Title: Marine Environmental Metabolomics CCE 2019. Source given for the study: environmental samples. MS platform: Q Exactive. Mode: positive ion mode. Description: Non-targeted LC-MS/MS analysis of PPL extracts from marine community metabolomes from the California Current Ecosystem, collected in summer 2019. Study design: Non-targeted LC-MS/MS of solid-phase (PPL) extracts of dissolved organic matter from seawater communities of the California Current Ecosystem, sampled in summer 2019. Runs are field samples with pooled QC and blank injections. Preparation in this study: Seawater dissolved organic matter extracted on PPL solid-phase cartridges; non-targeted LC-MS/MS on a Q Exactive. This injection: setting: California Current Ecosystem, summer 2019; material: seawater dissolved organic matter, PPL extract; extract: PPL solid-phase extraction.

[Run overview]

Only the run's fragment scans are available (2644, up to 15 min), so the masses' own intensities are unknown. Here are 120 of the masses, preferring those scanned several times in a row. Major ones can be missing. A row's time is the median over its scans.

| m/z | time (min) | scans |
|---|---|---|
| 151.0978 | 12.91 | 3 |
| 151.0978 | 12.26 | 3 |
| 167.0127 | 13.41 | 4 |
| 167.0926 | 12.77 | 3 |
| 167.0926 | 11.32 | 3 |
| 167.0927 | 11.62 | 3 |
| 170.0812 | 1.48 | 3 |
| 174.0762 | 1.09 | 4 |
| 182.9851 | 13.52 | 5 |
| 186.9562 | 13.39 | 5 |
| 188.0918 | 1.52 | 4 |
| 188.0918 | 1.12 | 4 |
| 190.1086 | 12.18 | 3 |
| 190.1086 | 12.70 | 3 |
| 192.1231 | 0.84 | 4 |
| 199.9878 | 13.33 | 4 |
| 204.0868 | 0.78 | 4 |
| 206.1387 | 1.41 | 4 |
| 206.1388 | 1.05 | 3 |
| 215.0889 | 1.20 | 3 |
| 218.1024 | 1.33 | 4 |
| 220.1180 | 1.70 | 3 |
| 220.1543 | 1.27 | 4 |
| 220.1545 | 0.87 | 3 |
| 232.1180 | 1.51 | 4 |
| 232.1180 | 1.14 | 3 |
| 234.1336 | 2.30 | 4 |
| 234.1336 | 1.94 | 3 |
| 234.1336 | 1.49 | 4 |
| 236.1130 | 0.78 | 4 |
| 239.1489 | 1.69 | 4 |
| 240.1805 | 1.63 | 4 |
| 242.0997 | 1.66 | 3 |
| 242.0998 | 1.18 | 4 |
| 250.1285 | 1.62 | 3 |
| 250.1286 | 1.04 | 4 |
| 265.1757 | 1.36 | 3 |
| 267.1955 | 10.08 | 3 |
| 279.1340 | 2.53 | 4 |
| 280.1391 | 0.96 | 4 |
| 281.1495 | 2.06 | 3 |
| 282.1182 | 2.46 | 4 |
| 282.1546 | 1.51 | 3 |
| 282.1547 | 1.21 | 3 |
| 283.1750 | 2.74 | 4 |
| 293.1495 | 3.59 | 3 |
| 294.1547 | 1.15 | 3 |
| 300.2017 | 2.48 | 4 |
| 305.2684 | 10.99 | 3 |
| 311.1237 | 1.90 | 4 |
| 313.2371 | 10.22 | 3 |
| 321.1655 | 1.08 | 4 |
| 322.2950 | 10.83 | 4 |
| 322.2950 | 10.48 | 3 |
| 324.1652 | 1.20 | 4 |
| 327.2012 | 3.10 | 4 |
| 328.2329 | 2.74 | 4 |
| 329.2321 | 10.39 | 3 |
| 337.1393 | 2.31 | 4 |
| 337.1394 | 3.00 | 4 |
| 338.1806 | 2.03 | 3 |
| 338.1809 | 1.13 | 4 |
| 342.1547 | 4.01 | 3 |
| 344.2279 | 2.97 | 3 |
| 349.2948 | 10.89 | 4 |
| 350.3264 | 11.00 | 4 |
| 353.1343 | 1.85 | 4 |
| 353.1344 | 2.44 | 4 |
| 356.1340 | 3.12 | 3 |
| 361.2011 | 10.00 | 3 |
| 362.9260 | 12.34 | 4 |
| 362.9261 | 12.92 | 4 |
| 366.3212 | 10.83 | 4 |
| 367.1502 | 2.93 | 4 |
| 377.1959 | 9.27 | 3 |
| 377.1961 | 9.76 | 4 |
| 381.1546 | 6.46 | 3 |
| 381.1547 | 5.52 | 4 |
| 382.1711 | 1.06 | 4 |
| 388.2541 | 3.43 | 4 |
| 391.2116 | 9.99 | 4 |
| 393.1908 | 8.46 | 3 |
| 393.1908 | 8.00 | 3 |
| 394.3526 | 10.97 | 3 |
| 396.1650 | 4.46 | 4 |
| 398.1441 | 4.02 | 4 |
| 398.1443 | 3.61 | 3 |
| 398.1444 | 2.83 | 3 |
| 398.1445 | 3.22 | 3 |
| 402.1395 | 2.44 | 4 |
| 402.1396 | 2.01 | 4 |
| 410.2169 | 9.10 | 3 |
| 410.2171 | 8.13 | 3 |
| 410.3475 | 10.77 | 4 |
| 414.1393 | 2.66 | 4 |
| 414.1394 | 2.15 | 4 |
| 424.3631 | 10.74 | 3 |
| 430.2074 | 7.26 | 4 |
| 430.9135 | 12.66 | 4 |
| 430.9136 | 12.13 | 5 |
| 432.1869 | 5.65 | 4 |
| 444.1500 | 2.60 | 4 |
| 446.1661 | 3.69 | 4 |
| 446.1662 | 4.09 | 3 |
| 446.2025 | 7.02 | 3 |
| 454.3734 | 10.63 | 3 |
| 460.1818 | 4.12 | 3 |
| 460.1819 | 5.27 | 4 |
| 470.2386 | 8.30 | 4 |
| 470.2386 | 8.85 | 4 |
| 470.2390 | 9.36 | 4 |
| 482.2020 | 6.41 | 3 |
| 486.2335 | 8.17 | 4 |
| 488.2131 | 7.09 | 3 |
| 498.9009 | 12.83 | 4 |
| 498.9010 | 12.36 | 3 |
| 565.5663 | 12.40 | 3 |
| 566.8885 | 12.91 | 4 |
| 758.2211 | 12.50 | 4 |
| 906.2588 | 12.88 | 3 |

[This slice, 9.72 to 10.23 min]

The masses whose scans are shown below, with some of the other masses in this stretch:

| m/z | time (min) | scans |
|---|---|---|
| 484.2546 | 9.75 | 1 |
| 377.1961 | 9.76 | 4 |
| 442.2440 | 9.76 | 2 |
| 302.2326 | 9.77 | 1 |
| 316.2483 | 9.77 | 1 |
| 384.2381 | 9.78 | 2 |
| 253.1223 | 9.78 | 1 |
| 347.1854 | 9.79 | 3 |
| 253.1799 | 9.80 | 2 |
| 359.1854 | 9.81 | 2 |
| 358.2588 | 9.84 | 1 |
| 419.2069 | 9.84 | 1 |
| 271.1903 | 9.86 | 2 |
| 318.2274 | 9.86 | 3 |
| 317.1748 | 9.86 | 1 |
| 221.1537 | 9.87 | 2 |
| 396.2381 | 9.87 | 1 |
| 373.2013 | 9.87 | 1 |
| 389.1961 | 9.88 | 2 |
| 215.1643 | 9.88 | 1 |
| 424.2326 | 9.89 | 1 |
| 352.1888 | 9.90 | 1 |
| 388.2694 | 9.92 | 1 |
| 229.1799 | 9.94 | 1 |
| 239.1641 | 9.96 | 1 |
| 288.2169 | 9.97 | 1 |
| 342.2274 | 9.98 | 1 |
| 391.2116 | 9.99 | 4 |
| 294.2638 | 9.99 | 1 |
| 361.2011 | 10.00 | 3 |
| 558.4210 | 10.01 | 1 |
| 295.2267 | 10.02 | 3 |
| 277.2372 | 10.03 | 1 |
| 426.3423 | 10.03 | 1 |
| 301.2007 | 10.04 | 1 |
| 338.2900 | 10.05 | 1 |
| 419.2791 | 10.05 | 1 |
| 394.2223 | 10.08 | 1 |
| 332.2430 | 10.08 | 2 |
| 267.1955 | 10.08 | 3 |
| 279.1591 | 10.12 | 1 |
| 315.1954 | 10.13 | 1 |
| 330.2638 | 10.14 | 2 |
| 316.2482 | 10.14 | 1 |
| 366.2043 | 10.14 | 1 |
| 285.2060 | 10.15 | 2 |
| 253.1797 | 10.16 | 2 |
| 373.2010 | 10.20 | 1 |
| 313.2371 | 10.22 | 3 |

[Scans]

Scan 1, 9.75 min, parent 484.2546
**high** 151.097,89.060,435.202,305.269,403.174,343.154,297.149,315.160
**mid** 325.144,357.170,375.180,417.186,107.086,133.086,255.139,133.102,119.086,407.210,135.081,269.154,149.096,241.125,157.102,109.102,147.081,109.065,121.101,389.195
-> Ion formula probably C24H38NO9+. Estimated probability 0.59.
Annotated peaks:
- 89.060 = C4H9O2+
- 107.086 = C8H11+
- 109.065 = C7H9O+
- 109.102 = C8H13+
- 119.086 = C9H11+
- 121.101 = C9H13+
- 133.086 = C6H13O3+
- 133.102 = C10H13+
- 135.081 = C9H11O+
- 147.081 = C10H11O+
- 149.096 = C10H13O+
- 151.097 = C6H15O4+
- 157.102 = C12H13+
- 255.139 = C17H19O2+
- 357.170 = C21H25O5+
- 435.202 = C23H31O8+

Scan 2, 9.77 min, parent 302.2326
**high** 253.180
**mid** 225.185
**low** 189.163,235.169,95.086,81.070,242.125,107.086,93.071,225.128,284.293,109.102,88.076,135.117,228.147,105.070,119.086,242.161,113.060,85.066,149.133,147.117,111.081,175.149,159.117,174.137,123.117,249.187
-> Likely formula C16H28O4 ([M+NH4]+, ion C16H32NO4+). Estimated probability 0.96.
Annotated peaks:
- 81.070 = C6H9+
- 85.066 = C5H9O+
- 93.071 = C7H9+
- 95.086 = C7H11+
- 105.070 = C8H9+
- 107.086 = C8H11+
- 109.102 = C8H13+ (C8H19NO4 lost)
- 113.060 = C6H9O2+ (C10H23NO2 lost)
- 119.086 = C9H11+
- 135.117 = C10H15+
- 149.133 = C11H17+
- 225.185 = C14H25O2+ (C2H7NO2 lost)
- 235.169 = C15H23O2+
- 253.180 = C15H25O3+

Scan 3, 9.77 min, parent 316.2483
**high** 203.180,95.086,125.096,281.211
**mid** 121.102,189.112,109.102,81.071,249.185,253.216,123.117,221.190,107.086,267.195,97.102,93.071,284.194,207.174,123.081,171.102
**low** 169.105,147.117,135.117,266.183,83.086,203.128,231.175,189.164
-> Ion formula C17H34NO4+; adduct and structure open. Estimated probability 1.00.
Annotated peaks:
- 81.071 = C6H9+
- 83.086 = C6H11+
- 93.071 = C7H9+
- 95.086 = C7H11+
- 97.102 = C7H13+
- 107.086 = C8H11+
- 109.102 = C8H13+
- 121.102 = C9H13+
- 123.081 = C8H11O+
- 123.117 = C9H15+ (C8H19NO4 lost)
- 125.096 = C8H13O+ (C9H21NO3 lost)
- 135.117 = C10H15+
- 147.117 = C11H15+
- 171.102 = C9H15O3+ (C8H19NO lost)
- 189.112 = C9H17O4+ (C8H17N lost)
- 189.164 = C14H21+
- 203.128 = C10H19O4+ (C7H15N lost)
- 203.180 = C15H23+
- 207.174 = C14H23O+
- 221.190 = C15H25O+
- 231.175 = C16H23O+
- 249.185 = C16H25O2+
- 253.216 = C16H29O2+ (CH5NO2 lost)
- 281.211 = C17H29O3+ (H2O + NH3 lost)

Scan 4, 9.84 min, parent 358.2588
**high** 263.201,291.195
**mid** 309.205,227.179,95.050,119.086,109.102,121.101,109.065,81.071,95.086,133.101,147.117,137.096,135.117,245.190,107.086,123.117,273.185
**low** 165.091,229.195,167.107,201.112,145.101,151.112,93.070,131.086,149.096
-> Likely formula C19H32O5 ([M+NH4]+, ion C19H36NO5+). Estimated probability 0.96.
Annotated peaks:
- 81.071 = C6H9+
- 93.070 = C7H9+
- 95.050 = C6H7O+
- 95.086 = C7H11+
- 107.086 = C8H11+
- 109.065 = C7H9O+
- 109.102 = C8H13+
- 119.086 = C9H11+
- 121.101 = C9H13+
- 123.117 = C9H15+
- 131.086 = C10H11+
- 133.101 = C10H13+
- 135.117 = C10H15+
- 137.096 = C9H13O+
- 145.101 = C11H13+
- 147.117 = C11H15+
- 149.096 = C10H13O+
- 151.112 = C10H15O+
- 165.091 = C10H13O2+
- 167.107 = C10H15O2+ (C9H21NO3 lost)
- 201.112 = C10H17O4+ (C9H19NO lost)
- 227.179 = C17H23+
- 229.195 = C17H25+
- 245.190 = C17H25O+
- 263.201 = C17H27O2+

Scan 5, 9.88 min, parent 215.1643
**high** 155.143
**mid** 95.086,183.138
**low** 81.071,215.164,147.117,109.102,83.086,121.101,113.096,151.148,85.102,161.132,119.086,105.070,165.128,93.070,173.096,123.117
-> Ion formula C12H23O3+; adduct and structure open. Estimated probability 1.00.
Annotated peaks:
- 81.071 = C6H9+ (C6H14O3 lost)
- 83.086 = C6H11+ (C6H12O3 lost)
- 85.102 = C6H13+ (C6H10O3 lost)
- 95.086 = C7H11+ (C5H12O3 lost)
- 109.102 = C8H13+ (C4H10O3 lost)
- 113.096 = C7H13O+ (C5H10O2 lost)
- 121.101 = C9H13+
- 147.117 = C11H15+
- 151.148 = C11H19+ (CH2O2 + H2O lost)
- 155.143 = C10H19O+ (C2H4O2 lost)
- 183.138 = C11H19O2+ (CH4O lost)
- 215.164 = precursor

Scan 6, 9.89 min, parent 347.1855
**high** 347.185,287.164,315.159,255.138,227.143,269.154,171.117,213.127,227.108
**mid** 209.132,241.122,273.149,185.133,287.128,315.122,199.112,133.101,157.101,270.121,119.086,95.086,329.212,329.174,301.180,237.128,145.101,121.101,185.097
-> Ion formula C20H27O5+; adduct and structure open. Estimated probability 1.00.
Annotated peaks:
- 95.086 = C7H11+
- 119.086 = C9H11+
- 121.101 = C9H13+
- 133.101 = C10H13+
- 145.101 = C11H13+
- 157.101 = C12H13+ (C8H14O5 lost)
- 171.117 = C13H15+ (C7H12O5 lost)
- 185.097 = C13H13O+ (C7H14O4 lost)
- 185.133 = C14H17+ (C6H10O5 lost)
- 199.112 = C14H15O+ (C6H12O4 lost)
- 213.127 = C15H17O+ (C5H10O4 lost)
- 227.108 = C15H15O2+ (C5H12O3 lost)
- 227.143 = C16H19O+ (C4H8O4 lost)
- 237.128 = C17H17O+
- 241.122 = C16H17O2+ (C4H10O3 lost)
- 255.138 = C17H19O2+ (C3H8O3 lost)
- 269.154 = C18H21O2+ (C2H6O3 lost)
- 273.149 = C17H21O3+ (C3H6O2 lost)
- 301.180 = C19H25O3+ (CH2O2 lost)
- 315.159 = C19H23O4+ (CH4O lost)
- 347.185 = precursor

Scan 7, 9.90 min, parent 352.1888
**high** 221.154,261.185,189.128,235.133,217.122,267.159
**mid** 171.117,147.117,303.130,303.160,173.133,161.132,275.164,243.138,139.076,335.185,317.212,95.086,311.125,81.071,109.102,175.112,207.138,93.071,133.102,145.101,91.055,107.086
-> Low-mass fragments fit 173.133 C13H17+, 171.117 C13H15+, 147.117 C11H15+, 145.101 C11H13+, 133.102 C10H13+, 109.102 C8H13+, 107.086 C8H11+, 95.086 C7H11+, 93.071 C7H9+, 91.055 C7H7+, 81.071 C6H9+. No formula scored well. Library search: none.

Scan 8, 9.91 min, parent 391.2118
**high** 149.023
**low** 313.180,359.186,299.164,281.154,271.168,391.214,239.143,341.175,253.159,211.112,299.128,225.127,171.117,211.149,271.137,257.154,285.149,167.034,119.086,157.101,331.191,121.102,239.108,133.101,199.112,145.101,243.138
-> Likely formula C22H30O6 ([M+H]+, ion C22H31O6+). Estimated probability 0.85.
Annotated peaks:
- 119.086 = C9H11+
- 121.102 = C9H13+
- 133.101 = C10H13+
- 145.101 = C11H13+
- 149.023 = C8H5O3+
- 157.101 = C12H13+
- 167.034 = C8H7O4+
- 171.117 = C13H15+
- 199.112 = C14H15O+ (C8H16O5 lost)
- 211.112 = C15H15O+ (C7H16O5 lost)
- 211.149 = C16H19+ (C6H12O6 lost)
- 239.143 = C17H19O+ (C5H12O5 lost)
- 243.138 = C16H19O2+ (C6H12O4 lost)
- 257.154 = C17H21O2+ (C5H10O4 lost)
- 281.154 = C19H21O2+
- 285.149 = C18H21O3+ (C4H10O3 lost)
- 299.164 = C19H23O3+ (C3H8O3 lost)
- 313.180 = C20H25O3+ (C2H6O3 lost)
- 331.191 = C20H27O4+ (C2H4O2 lost)
- 341.175 = C21H25O4+
- 359.186 = C21H27O5+ (CH4O lost)
- 391.214 = precursor

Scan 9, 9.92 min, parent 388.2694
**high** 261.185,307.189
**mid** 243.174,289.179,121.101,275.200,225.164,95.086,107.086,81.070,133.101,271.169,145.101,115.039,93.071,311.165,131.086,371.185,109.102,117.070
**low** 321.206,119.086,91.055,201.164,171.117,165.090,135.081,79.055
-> Likely formula C20H34O6 ([M+NH4]+, ion C20H38NO6+). Estimated probability 0.94.
Annotated peaks:
- 79.055 = C6H7+
- 81.070 = C6H9+
- 91.055 = C7H7+
- 93.071 = C7H9+
- 95.086 = C7H11+
- 107.086 = C8H11+
- 109.102 = C8H13+
- 115.039 = C5H7O3+
- 117.070 = C9H9+
- 119.086 = C9H11+
- 121.101 = C9H13+
- 131.086 = C10H11+
- 133.101 = C10H13+
- 135.081 = C9H11O+
- 145.101 = C11H13+
- 171.117 = C13H15+
- 201.164 = C15H21+
- 225.164 = C17H21+
- 243.174 = C17H23O+
- 261.185 = C17H25O2+
- 271.169 = C18H23O2+
- 321.206 = C19H29O4+

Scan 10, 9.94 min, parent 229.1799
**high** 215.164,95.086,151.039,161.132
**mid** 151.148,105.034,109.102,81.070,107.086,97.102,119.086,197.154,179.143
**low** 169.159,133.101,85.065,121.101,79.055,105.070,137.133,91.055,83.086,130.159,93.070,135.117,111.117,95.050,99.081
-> Likely formula C13H24O3 ([M+H]+, ion C13H25O3+). Estimated probability 0.92.
Annotated peaks:
- 79.055 = C6H7+
- 81.070 = C6H9+ (C7H16O3 lost)
- 83.086 = C6H11+ (C7H14O3 lost)
- 85.065 = C5H9O+ (C8H16O2 lost)
- 91.055 = C7H7+
- 93.070 = C7H9+
- 95.050 = C6H7O+
- 95.086 = C7H11+ (C6H14O3 lost)
- 97.102 = C7H13+ (C6H12O3 lost)
- 105.070 = C8H9+
- 107.086 = C8H11+
- 109.102 = C8H13+ (C5H12O3 lost)
- 111.117 = C8H15+ (C5H10O3 lost)
- 119.086 = C9H11+
- 121.101 = C9H13+
- 133.101 = C10H13+
- 135.117 = C10H15+
- 137.133 = C10H17+ (C3H8O3 lost)
- 151.148 = C11H19+ (C2H6O3 lost)
- 161.132 = C12H17+
- 169.159 = C11H21O+ (C2H4O2 lost)
- 179.143 = C12H19O+
- 197.154 = C12H21O2+ (CH4O lost)
- 215.164 = C12H23O3+ (CH2 lost)

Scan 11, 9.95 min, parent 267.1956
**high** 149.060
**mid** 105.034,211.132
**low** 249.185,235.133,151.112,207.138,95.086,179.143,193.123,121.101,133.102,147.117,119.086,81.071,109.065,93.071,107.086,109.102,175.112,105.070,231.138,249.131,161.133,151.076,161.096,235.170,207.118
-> Likely formula C16H26O3 ([M+H]+, ion C16H27O3+).

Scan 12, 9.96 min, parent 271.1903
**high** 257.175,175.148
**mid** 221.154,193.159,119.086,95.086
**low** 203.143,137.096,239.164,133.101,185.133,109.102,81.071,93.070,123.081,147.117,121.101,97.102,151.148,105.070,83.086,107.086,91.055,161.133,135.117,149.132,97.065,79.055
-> Tentatively the lipid FA 14:2;O2 methyl ester (C15H26O4, [M+H]+). Estimated probability 0.55.
Annotated peaks:
- 81.071 = C6H9+ (C9H18O4 lost)
- 83.086 = C6H11+ (C9H16O4 lost)
- 91.055 = C7H7+
- 93.070 = C7H9+ (C8H18O4 lost)
- 95.086 = C7H11+ (C8H16O4 lost)
- 97.065 = C6H9O+ (C9H18O3 lost)
- 97.102 = C7H13+ (C8H14O4 lost)
- 105.070 = C8H9+
- 107.086 = C8H11+ (C7H16O4 lost)
- 109.102 = C8H13+ (C7H14O4 lost)
- 119.086 = C9H11+
- 121.101 = C9H13+ (C6H14O4 lost)
- 123.081 = C8H11O+ (C7H16O3 lost)
- 133.101 = C10H13+
- 135.117 = C10H15+ (C5H12O4 lost)
- 137.096 = C9H13O+ (C6H14O3 lost)
- 147.117 = C11H15+
- 149.132 = C11H17+ (C4H10O4 lost)
- 151.148 = C11H19+ (C4H8O4 lost)
- 161.133 = C12H17+
- 175.148 = C13H19+
- 185.133 = C14H17+
- 193.159 = C13H21O+ (C2H6O3 lost)
- 203.143 = C14H19O+
- 221.154 = C14H21O2+
- 257.175 = C14H25O4+ (CH2 lost)

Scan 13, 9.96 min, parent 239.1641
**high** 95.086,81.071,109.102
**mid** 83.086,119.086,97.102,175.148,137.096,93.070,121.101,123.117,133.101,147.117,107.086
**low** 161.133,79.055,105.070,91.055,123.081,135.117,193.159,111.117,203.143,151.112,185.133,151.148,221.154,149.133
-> Level 3: related to the [M+H-H2O]+ ion of Dodecanedioic acid, O=C(O)CCCCCCCCCCC(=O)O, with +C2H2 (+26.0157 Da). That gives C14H23O3+. Most simply C2H2 more (two carbons and a double bond), position undetermined. The formula is firmer than the structure.
Annotated peaks:
- 79.055 = C6H7+ (C8H16O3 lost)
- 81.071 = C6H9+ (C8H14O3 lost)
- 83.086 = C6H11+ (C8H12O3 lost)
- 91.055 = C7H7+ (C7H16O3 lost)
- 93.070 = C7H9+ (C7H14O3 lost)
- 95.086 = C7H11+ (C7H12O3 lost)
- 97.102 = C7H13+ (C7H10O3 lost)
- 105.070 = C8H9+ (C6H14O3 lost)
- 107.086 = C8H11+ (C6H12O3 lost)
- 109.102 = C8H13+ (C6H10O3 lost)
- 111.117 = C8H15+ (C6H8O3 lost)
- 119.086 = C9H11+ (C5H12O3 lost)
- 121.101 = C9H13+ (C5H10O3 lost)
- 123.081 = C8H11O+ (C6H12O2 lost)
- 123.117 = C9H15+ (C5H8O3 lost)
- 133.101 = C10H13+ (C4H10O3 lost)
- 135.117 = C10H15+ (C4H8O3 lost)
- 137.096 = C9H13O+ (C5H10O2 lost)
- 147.117 = C11H15+ (C3H8O3 lost)
- 149.133 = C11H17+ (C3H6O3 lost)
- 151.112 = C10H15O+ (C4H8O2 lost)
- 151.148 = C11H19+ (C3H4O3 lost)
- 161.133 = C12H17+ (C2H6O3 lost)
- 175.148 = C13H19+ (CH2O2 + H2O lost)
- 185.133 = C14H17+ (3 H2O lost)
- 193.159 = C13H21O+ (CH2O2 lost)

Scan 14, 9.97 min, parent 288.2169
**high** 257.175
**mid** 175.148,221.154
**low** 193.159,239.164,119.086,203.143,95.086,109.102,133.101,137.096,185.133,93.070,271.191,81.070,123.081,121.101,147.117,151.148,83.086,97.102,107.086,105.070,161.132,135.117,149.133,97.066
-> Ion formula C15H30NO4+; adduct and structure open. Estimated probability 1.00.
Annotated peaks:
- 81.070 = C6H9+
- 93.070 = C7H9+
- 95.086 = C7H11+ (C8H19NO4 lost)
- 109.102 = C8H13+ (C7H17NO4 lost)
- 119.086 = C9H11+
- 123.081 = C8H11O+
- 133.101 = C10H13+
- 137.096 = C9H13O+
- 175.148 = C13H19+
- 185.133 = C14H17+
- 193.159 = C13H21O+
- 203.143 = C14H19O+
- 221.154 = C14H21O2+
- 239.164 = C14H23O3+
- 257.175 = C14H25O4+ (CH5N lost)
- 271.191 = C15H27O4+ (NH3 lost)

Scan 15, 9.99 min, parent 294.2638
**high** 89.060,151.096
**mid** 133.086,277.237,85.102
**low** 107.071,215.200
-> Likely formula C15H32O4 ([M+NH4]+, ion C15H36NO4+). Estimated probability 0.99. Class: Organooxygen compounds.
Annotated peaks:
- 85.102 = C6H13+
- 107.071 = C4H11O3+ (C11H25NO lost)
- 151.096 = C6H15O4+ (C9H21N lost)
Candidates for C15H32O4 [M+NH4]+, with the chance of each:
- 2-[2-(2-nonoxyethoxy)ethoxy]ethanol, CCCCCCCCCOCCOCCOCCO 45%
- 2-[2-[2-(7-methyloctoxy)ethoxy]ethoxy]ethanol, CC(C)CCCCCCOCCOCCOCCO 4%
- not listed 51%

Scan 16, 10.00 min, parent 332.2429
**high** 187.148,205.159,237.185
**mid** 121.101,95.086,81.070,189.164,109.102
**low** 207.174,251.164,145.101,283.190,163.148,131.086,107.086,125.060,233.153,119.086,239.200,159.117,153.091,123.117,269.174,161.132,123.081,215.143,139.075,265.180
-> Likely formula C17H30O5 ([M+NH4]+, ion C17H34NO5+). Estimated probability 0.99.
Annotated peaks:
- 81.070 = C6H9+
- 95.086 = C7H11+
- 107.086 = C8H11+
- 109.102 = C8H13+
- 119.086 = C9H11+
- 121.101 = C9H13+
- 123.081 = C8H11O+
- 123.117 = C9H15+
- 125.060 = C7H9O2+
- 131.086 = C10H11+
- 145.101 = C11H13+
- 153.091 = C9H13O2+
- 159.117 = C12H15+
- 161.132 = C12H17+
- 163.148 = C12H19+
- 187.148 = C14H19+
- 189.164 = C14H21+
- 205.159 = C14H21O+
- 207.174 = C14H23O+
- 215.143 = C15H19O+
- 233.153 = C15H21O2+
- 237.185 = C15H25O2+
- 239.200 = C15H27O2+ (C2H7NO3 lost)
- 283.190 = C16H27O4+

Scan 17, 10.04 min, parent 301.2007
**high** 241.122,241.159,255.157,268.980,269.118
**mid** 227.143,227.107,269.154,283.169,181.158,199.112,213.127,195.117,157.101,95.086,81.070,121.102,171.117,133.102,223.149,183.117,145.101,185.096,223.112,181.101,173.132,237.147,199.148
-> Ion formula C16H29O5+; adduct and structure open. This scan alone may not settle the call.

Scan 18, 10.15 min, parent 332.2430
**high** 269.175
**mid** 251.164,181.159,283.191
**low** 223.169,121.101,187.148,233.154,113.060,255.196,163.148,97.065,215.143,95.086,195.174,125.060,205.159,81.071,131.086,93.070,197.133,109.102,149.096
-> Likely formula C17H30O5 ([M+NH4]+, ion C17H34NO5+).

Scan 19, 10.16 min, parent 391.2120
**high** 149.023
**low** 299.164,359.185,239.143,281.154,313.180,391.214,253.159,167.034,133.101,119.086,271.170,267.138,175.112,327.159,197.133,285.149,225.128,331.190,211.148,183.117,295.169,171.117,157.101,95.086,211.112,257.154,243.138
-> Likely formula C22H30O6 ([M+H]+, ion C22H31O6+). Estimated probability 0.85.
Annotated peaks:
- 95.086 = C7H11+
- 119.086 = C9H11+
- 133.101 = C10H13+
- 149.023 = C8H5O3+
- 157.101 = C12H13+
- 167.034 = C8H7O4+
- 171.117 = C13H15+
- 175.112 = C12H15O+
- 183.117 = C14H15+
- 197.133 = C15H17+ (C7H14O6 lost)
- 211.112 = C15H15O+ (C7H16O5 lost)
- 211.148 = C16H19+ (C6H12O6 lost)
- 225.128 = C16H17O+ (C6H14O5 lost)
- 243.138 = C16H19O2+ (C6H12O4 lost)
- 253.159 = C18H21O+ (C4H10O5 lost)
- 257.154 = C17H21O2+ (C5H10O4 lost)
- 271.170 = C18H23O2+ (C4H8O4 lost)
- 281.154 = C19H21O2+
- 285.149 = C18H21O3+ (C4H10O3 lost)
- 299.164 = C19H23O3+ (C3H8O3 lost)
- 331.190 = C20H27O4+ (C2H4O2 lost)
- 391.214 = precursor

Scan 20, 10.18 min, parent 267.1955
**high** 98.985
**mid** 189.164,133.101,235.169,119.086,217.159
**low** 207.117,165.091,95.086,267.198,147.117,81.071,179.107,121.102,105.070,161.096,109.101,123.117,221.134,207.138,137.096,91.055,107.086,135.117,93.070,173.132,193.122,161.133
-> Ion formula C16H27O3+; adduct and structure open. Estimated probability 1.00.
Annotated peaks:
- 81.071 = C6H9+ (C10H18O3 lost)
- 91.055 = C7H7+ (C9H20O3 lost)
- 93.070 = C7H9+ (C9H18O3 lost)
- 95.086 = C7H11+ (C9H16O3 lost)
- 105.070 = C8H9+ (C8H18O3 lost)
- 107.086 = C8H11+ (C8H16O3 lost)
- 109.101 = C8H13+ (C8H14O3 lost)
- 119.086 = C9H11+ (C7H16O3 lost)
- 121.102 = C9H13+ (C7H14O3 lost)
- 123.117 = C9H15+ (C7H12O3 lost)
- 133.101 = C10H13+ (C6H14O3 lost)
- 135.117 = C10H15+ (C6H12O3 lost)
- 137.096 = C9H13O+ (C7H14O2 lost)
- 147.117 = C11H15+ (C5H12O3 lost)
- 161.133 = C12H17+ (C4H10O3 lost)
- 165.091 = C10H13O2+ (C6H14O lost)
- 173.132 = C13H17+
- 179.107 = C11H15O2+ (C5H12O lost)
- 189.164 = C14H21+ (C2H6O3 lost)
- 193.122 = C12H17O2+ (C4H10O lost)
- 207.138 = C13H19O2+ (C3H8O lost)
- 217.159 = C15H21O+
- 235.169 = C15H23O2+ (CH4O lost)
- 267.198 = precursor

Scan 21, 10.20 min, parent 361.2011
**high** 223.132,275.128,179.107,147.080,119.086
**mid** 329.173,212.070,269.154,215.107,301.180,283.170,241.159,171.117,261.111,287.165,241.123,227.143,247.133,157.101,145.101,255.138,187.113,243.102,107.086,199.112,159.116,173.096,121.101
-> Neutral losses: C2H4O2 to 301.180. Low-mass fragments fit 171.117 C13H15+, 157.101 C12H13+, 121.101 C9H13+, 119.086 C9H11+, 107.086 C8H11+. No formula scored well. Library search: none.

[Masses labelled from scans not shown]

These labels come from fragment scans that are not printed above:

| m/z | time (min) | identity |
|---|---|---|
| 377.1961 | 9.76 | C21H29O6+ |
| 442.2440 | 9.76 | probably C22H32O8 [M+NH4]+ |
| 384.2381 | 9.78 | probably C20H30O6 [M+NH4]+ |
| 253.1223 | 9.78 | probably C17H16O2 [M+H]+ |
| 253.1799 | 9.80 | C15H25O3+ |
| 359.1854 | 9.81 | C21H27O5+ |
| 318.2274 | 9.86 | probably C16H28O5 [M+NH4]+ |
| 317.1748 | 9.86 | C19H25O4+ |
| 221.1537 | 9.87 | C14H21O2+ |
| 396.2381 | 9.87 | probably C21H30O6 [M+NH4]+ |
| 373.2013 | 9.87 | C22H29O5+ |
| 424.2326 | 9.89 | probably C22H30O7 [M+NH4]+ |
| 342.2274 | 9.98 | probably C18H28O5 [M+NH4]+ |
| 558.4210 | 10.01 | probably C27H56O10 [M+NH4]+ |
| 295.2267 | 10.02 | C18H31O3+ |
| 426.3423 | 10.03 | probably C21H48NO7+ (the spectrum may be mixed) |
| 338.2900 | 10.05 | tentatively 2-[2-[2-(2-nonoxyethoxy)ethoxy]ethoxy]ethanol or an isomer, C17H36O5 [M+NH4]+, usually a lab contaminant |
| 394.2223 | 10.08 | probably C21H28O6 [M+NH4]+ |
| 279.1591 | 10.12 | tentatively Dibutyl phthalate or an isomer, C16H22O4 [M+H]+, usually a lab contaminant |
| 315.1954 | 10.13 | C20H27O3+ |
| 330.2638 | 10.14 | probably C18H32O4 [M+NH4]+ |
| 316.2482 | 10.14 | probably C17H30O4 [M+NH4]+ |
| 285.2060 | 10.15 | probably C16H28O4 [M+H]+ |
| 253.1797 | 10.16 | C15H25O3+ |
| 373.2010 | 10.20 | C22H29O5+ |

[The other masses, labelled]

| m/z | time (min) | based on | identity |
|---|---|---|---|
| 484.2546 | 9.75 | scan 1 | tentatively C24H38NO9+ |
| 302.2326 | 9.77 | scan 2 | probably C16H28O4 [M+NH4]+ |
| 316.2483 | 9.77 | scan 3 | C17H34NO4+ |
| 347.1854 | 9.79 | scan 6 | C20H27O5+ |
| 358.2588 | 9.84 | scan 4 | probably C19H32O5 [M+NH4]+ |
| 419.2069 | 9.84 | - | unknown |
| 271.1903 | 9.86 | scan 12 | tentatively FA 14:2;O2 methyl ester, C15H26O4 [M+H]+ |
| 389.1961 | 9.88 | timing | probably [M+H-H2O]+ of the molecule that gives 424.2326 (C22H30O7) |
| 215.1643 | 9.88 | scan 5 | C12H23O3+ |
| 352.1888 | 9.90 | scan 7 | unknown |
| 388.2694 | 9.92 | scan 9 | probably C20H34O6 [M+NH4]+ |
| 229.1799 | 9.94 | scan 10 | probably C13H24O3 [M+H]+ |
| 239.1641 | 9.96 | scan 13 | C14H23O3+ |
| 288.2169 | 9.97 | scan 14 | C15H30NO4+ |
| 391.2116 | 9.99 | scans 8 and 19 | probably C22H30O6 [M+H]+ |
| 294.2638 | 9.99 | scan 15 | probably C15H32O4 [M+NH4]+ |
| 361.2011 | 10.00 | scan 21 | unknown |
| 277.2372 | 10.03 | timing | probably [M+H]+ of the molecule that gives 294.2638 (C15H32O4) |
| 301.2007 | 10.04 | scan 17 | probably C16H29O5+ |
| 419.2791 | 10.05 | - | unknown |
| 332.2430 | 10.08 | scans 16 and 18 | probably C17H30O5 [M+NH4]+ |
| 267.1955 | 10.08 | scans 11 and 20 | probably C16H26O3 [M+H]+ |
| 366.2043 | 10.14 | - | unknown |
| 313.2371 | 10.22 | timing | probably [M+H]+ of the molecule that gives 330.2638 (C18H32O4) |

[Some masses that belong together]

- At 9.89 min, 2 masses probably come from one molecule, C22H30O7: 424.2326 [M+NH4]+ and 389.1961 [M+H-H2O]+.
- At 9.99 min, 2 masses probably come from one molecule, C15H32O4: 294.2638 [M+NH4]+ and 277.2372 [M+H]+.
- At 10.14 min, 2 masses probably come from one molecule, C18H32O4: 330.2638 [M+NH4]+ and 313.2371 [M+H]+.